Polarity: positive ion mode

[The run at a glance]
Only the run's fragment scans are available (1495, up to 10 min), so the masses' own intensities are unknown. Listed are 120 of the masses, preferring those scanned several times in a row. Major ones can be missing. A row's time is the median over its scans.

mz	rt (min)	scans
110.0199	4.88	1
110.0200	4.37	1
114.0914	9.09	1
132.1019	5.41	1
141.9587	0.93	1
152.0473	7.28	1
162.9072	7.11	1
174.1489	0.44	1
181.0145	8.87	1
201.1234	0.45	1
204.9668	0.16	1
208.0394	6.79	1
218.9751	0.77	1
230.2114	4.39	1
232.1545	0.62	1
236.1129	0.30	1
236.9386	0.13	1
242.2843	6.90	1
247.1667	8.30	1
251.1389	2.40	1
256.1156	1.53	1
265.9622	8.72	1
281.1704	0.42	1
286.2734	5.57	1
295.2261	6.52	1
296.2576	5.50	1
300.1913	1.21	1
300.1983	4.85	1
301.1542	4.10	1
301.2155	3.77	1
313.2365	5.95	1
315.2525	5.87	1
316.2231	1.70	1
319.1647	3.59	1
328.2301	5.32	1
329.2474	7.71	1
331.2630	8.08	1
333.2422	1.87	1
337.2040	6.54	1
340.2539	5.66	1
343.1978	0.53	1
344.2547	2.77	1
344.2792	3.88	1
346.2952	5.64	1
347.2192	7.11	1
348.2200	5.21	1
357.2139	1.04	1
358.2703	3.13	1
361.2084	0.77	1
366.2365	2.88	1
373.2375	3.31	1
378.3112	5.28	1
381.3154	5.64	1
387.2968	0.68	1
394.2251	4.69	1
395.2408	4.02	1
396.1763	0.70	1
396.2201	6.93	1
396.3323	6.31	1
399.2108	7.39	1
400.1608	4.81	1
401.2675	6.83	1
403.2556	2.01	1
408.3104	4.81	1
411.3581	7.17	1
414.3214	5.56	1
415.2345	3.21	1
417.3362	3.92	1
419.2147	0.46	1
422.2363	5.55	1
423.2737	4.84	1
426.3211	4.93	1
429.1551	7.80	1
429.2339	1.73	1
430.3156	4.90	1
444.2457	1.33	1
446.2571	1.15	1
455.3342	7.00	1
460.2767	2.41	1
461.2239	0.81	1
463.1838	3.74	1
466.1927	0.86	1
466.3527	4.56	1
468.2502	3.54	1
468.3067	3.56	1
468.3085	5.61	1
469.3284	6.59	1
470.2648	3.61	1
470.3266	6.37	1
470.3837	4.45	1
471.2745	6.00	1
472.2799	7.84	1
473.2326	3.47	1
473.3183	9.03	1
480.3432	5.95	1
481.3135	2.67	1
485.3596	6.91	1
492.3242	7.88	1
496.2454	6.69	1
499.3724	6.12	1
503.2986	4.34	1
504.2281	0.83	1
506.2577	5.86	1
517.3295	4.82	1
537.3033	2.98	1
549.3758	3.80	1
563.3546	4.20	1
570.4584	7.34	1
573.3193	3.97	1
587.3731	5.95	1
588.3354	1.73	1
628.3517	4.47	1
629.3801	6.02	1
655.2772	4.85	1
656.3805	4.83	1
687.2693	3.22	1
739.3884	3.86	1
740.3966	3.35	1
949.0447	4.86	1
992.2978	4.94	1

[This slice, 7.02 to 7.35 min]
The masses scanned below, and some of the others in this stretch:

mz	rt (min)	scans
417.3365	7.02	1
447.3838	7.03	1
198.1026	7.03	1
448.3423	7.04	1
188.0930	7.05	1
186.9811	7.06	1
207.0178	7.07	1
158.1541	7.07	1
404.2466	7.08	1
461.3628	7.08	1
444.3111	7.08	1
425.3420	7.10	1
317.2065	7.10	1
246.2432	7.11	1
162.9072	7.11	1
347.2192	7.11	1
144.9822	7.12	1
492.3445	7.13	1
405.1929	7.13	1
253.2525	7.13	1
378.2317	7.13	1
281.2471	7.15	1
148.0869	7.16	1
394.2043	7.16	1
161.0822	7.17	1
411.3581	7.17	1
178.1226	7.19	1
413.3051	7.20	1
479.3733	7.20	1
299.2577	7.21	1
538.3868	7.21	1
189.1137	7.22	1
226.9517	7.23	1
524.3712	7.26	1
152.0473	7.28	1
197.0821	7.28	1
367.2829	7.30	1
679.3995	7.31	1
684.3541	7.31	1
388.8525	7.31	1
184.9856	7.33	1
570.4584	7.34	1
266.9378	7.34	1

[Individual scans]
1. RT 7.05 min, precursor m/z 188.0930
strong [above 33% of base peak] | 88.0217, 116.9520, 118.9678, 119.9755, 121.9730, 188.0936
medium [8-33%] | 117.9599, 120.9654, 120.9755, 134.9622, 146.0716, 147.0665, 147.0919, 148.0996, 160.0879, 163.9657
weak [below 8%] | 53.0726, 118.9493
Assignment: Best ion formula, uncertain: C9H10N5+. The call may need more than this one scan.

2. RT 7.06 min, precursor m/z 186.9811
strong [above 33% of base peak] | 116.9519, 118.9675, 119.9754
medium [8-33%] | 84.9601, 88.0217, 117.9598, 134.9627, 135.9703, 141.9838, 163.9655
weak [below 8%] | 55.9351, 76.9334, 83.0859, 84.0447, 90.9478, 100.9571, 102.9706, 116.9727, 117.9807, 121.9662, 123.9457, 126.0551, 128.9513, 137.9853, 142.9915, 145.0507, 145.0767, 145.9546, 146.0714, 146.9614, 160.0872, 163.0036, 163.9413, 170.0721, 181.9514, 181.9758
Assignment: Reads as inorganic or metal-containing ion. Estimated probability 0.80.

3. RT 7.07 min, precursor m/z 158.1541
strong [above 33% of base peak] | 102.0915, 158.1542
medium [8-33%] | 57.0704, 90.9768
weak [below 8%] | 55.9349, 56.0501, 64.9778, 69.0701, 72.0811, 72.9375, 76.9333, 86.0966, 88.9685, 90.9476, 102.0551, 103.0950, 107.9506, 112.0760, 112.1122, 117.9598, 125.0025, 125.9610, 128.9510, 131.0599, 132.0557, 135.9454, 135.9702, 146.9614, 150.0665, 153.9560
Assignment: C9H20NO+; most likely C9H19NO as [M+H]+. No structure assigned. Estimated probability 0.87.
Fragment ions: 158.1542: C9H20NO+ precursor; 112.1122: C7H14N+ loss of C2H6O; 102.0915: C5H12NO+ loss of C4H8; 86.0966: C5H12N+ loss of C4H8O; 57.0704: C4H9+ loss of C5H11NO

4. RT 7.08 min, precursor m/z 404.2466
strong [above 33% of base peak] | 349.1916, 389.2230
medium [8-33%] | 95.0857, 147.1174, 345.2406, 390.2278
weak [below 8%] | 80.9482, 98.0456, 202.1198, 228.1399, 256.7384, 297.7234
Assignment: Fragments with one fitting formula: 147.1174 C11H15+, 95.0857 C7H11+. Formula candidates: C20H38NO5S+ 0.26; C23H35ClN3O+ 0.08.

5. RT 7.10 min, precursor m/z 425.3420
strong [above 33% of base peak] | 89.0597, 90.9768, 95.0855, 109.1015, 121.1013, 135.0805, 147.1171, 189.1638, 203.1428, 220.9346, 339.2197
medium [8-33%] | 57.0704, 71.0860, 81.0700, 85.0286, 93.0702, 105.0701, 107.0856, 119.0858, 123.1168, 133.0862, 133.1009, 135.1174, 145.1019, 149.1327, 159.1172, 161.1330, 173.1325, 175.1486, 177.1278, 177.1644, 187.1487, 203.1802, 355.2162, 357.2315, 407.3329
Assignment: Best ion formula, uncertain: C29H45O2+. A better scan would help confirm this. Estimated probability 0.78.
Fragment ions: 407.3329: C29H43O+ loss of H2O; 203.1802: C15H23+; 203.1428: C14H19O+; 189.1638: C14H21+; 187.1487: C14H19+; 177.1644: C13H21+; 177.1278: C12H17O+; 175.1486: C13H19+; 173.1325: C13H17+; 161.1330: C12H17+; 159.1172: C12H15+; 149.1327: C11H17+; 147.1171: C11H15+; 145.1019: C11H13+; 135.1174: C10H15+; 135.0805: C9H11O+; 133.1009: C10H13+; 123.1168: C9H15+; 121.1013: C9H13+; 119.0858: C9H11+; 109.1015: C8H13+; 107.0856: C8H11+; 105.0701: C8H9+; 95.0855: C7H11+; 93.0702: C7H9+; 85.0286: C4H5O2+; 81.0700: C6H9+; 71.0860: C5H11+; 57.0704: C4H9+

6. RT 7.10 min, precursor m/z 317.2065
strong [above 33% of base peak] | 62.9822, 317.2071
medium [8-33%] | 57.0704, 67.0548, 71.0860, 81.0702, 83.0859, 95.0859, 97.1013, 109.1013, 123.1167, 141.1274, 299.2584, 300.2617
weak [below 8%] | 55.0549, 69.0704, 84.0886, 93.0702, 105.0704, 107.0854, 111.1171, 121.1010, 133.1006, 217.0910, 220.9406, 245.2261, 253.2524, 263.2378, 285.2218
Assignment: Fragments with one fitting formula: 141.1274 C9H17O+, 133.1006 C10H13+, 123.1167 C9H15+, 121.1010 C9H13+, 111.1171 C8H15+, 109.1013 C8H13+, 107.0854 C8H11+, 105.0704 C8H9+, 97.1013 C7H13+, 95.0859 C7H11+, 93.0702 C7H9+, 83.0859 C6H11+, 81.0702 C6H9+, 71.0860 C5H11+, 69.0704 C5H9+, 67.0548 C5H7+, 57.0704 C4H9+, 55.0549 C4H7+.

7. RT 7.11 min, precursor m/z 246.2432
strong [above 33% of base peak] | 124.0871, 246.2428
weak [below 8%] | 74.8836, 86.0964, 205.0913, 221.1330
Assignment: Best ion formula, uncertain: C14H32NO2+.

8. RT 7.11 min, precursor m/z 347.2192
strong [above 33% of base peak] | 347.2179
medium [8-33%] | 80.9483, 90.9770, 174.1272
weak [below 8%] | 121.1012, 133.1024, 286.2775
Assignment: Best ion formula, uncertain: C19H32NaO4+. Another ion of the same compound would help confirm this.

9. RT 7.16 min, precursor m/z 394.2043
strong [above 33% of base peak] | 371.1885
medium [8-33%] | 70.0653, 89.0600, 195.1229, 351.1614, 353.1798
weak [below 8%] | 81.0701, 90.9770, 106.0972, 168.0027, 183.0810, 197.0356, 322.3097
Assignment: Fragments with one fitting formula: 106.0972 C3H12N3O+, 89.0600 C4H9O2+, 81.0701 C6H9+, 70.0653 C4H8N+. Often a marker: 70.0653 (proline immonium); isomers are possible.

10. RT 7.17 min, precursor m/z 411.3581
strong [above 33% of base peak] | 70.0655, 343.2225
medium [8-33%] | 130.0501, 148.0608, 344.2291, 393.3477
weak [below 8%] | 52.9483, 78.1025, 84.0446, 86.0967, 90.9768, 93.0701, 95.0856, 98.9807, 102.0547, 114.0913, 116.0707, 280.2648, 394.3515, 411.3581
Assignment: Mass differences fit H2O to 393.3477. Fragments with one fitting formula: 148.0608 C5H10NO4+, 130.0501 C5H8NO3+, 70.0655 C4H8N+. Often a marker: 70.0655 (proline immonium); isomers are possible.

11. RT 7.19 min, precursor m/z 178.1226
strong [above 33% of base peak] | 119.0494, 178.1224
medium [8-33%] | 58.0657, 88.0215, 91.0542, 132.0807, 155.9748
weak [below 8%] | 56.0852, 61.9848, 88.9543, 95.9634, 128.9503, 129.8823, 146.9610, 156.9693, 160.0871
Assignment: The ion is C11H16NO+. A better scan would help confirm this. Estimated probability 0.98.
Structure candidates for C11H16NO [M]+, most likely first: trimethyl(phenacyl)azanium, C[N+](C)(C)CC(=O)c1ccccc1 36%; (2-formylphenyl)methyl-trimethylazanium, C[N+](C)(C)Cc1ccccc1C=O 24%; none of these 40%
Fragment ions: 178.1224: C11H16NO+ precursor; 132.0807: C9H10N+ loss of C2H6O; 119.0494: C8H7O+ loss of C3H9N; 91.0542: C7H7+ loss of C4H9NO; 58.0657: C3H8N+ loss of C8H8O

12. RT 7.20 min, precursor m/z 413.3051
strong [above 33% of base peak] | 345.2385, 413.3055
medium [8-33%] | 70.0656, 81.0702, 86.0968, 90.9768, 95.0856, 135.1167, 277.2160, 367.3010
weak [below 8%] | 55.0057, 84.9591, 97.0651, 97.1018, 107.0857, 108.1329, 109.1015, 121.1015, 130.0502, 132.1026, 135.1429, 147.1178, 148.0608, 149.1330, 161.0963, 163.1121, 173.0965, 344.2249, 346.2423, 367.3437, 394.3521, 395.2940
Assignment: Mass differences fit CH2O2 to 367.3010. Fragments with one fitting formula: 149.1330 C11H17+, 148.0608 C5H10NO4+, 135.1167 C10H15+, 132.1026 C6H14NO2+, 130.0502 C5H8NO3+, 121.1015 C9H13+, 109.1015 C8H13+, 107.0857 C8H11+, 97.0651 C6H9O+, 95.0856 C7H11+, 86.0968 C5H12N+, 81.0702 C6H9+, 70.0656 C4H8N+. Often a marker: 86.0968 (leucine or isoleucine immonium), 70.0656 (proline immonium); isomers are possible.

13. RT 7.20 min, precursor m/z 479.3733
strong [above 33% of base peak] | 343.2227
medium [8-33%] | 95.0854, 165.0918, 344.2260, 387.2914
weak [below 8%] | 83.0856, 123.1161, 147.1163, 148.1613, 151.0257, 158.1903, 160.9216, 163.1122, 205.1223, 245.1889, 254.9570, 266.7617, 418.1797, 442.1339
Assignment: C29H51O5+; most likely C29H50O5 as [M+H]+. No structure assigned. Much of the strong signal is not assigned to this ion.

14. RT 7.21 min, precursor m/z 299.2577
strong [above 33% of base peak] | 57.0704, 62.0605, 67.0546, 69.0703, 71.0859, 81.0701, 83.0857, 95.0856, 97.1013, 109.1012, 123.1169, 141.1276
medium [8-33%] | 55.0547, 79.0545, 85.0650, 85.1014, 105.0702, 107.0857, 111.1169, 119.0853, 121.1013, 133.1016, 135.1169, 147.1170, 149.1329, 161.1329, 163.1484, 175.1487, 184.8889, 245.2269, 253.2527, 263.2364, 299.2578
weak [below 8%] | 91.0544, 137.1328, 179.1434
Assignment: C18H35O3+; most likely C18H34O3 as [M+H]+. No structure assigned. Estimated probability 0.82. Class: Fatty Acyls.
Structure candidates for C18H34O3 [M+H]+, most likely first: 9-Oxooctadecanoic acid, CCCCCCCCCC(=O)CCCCCCCC(=O)O 46%; 10-Oxooctadecanoic acid, CCCCCCCCC(=O)CCCCCCCCC(=O)O 5%; FA 18:1+1O, CCCCCCCCC1OC1CCCCCCCC(=O)O 4%; none of these 45%
Fragment ions: 299.2578: C18H35O3+ precursor; 263.2364: C18H31O+ loss of 2 H2O; 253.2527: C17H33O+ loss of CH2O2; 245.2269: C18H29+ loss of 3 H2O; 163.1484: C12H19+; 161.1329: C12H17+; 149.1329: C11H17+; 147.1170: C11H15+; 141.1276: C9H17O+ loss of C9H18O2; 137.1328: C10H17+ loss of C8H18O3; 135.1169: C10H15+; 133.1016: C10H13+; 123.1169: C9H15+ loss of C9H20O3; 121.1013: C9H13+; 119.0853: C9H11+; 111.1169: C8H15+ loss of C10H20O3; 109.1012: C8H13+ loss of C10H22O3; 107.0857: C8H11+; 105.0702: C8H9+; 97.1013: C7H13+; 95.0856: C7H11+; 91.0544: C7H7+; 85.1014: C6H13+; 85.0650: C5H9O+; 83.0857: C6H11+; 81.0701: C6H9+; 79.0545: C6H7+; 71.0859: C5H11+; 69.0703: C5H9+; 67.0546: C5H7+; 57.0704: C4H9+; 55.0547: C4H7+

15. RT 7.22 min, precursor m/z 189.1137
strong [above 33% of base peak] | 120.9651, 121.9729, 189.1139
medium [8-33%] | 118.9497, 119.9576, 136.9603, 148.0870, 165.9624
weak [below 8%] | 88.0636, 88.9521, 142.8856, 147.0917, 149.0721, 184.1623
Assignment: Reads as inorganic or metal-containing ion. Estimated probability 0.80.

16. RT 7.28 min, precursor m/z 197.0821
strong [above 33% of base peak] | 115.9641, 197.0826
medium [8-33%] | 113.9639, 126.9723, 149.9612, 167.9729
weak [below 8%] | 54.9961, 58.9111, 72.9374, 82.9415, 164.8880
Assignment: Reads as inorganic or metal-containing ion. A better scan would help confirm this. Estimated probability 0.78.

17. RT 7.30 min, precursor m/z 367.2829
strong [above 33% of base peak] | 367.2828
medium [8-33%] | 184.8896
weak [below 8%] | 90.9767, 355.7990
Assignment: Best ion formula, uncertain: C22H39O4+. A better scan would help confirm this.

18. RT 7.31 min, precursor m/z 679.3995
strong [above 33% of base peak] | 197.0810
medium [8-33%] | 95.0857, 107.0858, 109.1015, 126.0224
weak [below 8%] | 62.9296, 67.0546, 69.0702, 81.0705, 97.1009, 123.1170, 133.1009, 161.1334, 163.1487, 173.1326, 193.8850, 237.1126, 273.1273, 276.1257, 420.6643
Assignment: Best ion formula, uncertain: C36H59N2O8S+. Another ion of the same compound would help confirm this. Estimated probability 0.62.
Fragment ions: 237.1126: C13H17O4+; 197.0810: C10H13O4+; 126.0224: C2H8NO3S+; 123.1170: C9H15+; 109.1015: C8H13+; 107.0858: C8H11+; 95.0857: C7H11+

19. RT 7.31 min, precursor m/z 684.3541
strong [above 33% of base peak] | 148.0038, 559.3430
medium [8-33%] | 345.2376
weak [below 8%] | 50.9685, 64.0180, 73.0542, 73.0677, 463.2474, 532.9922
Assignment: Best ion formula, uncertain: C36H55NNaO8S+. Another ion of the same compound would help confirm this. Estimated probability 0.69.
Fragment ions: 559.3430: C31H52NaO5S+ loss of C5H3NO3

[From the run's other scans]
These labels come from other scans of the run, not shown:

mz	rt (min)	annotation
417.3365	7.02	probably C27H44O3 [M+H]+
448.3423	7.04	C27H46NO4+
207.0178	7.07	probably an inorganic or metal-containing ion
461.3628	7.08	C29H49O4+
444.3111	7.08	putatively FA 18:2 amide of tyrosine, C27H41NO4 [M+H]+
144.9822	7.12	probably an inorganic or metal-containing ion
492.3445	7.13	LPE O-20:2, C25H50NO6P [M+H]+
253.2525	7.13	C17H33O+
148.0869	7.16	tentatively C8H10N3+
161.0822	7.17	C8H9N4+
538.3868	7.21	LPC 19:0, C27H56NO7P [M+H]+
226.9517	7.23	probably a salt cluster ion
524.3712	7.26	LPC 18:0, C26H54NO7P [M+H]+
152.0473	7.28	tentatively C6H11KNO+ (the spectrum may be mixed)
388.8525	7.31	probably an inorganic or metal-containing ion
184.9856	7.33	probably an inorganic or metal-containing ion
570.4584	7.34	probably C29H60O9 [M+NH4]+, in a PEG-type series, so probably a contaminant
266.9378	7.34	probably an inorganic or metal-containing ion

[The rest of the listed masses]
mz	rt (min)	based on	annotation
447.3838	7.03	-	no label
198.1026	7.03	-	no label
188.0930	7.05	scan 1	tentatively C9H10N5+
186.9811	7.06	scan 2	probably an inorganic or metal-containing ion
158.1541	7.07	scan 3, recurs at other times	probably C9H19NO [M+H]+ (perhaps background, or a peak's tail)
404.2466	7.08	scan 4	no label
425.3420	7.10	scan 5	tentatively C29H45O2+
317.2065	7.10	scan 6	no label
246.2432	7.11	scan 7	tentatively C14H32NO2+
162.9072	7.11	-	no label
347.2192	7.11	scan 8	tentatively C19H32NaO4+
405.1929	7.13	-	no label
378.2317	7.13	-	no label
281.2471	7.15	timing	probably [M+H-H2O]+ of the molecule that gives 299.2577 (C18H34O3)
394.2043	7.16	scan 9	no label
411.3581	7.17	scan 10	no label
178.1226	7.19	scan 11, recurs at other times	probably C11H16NO+ (perhaps background, or a peak's tail)
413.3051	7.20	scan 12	no label
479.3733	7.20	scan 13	probably C29H50O5 [M+H]+ (the spectrum may be mixed)
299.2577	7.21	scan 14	probably C18H34O3 [M+H]+
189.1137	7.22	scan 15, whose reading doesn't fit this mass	no label
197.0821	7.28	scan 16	probably an inorganic or metal-containing ion
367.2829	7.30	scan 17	tentatively C22H39O4+
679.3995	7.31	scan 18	tentatively C36H59N2O8S+
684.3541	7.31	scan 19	tentatively C36H55NNaO8S+

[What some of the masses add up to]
- At 7.21 min, 2 masses probably come from one molecule, C18H34O3: 299.2577 [M+H]+ and 281.2471 [M+H-H2O]+.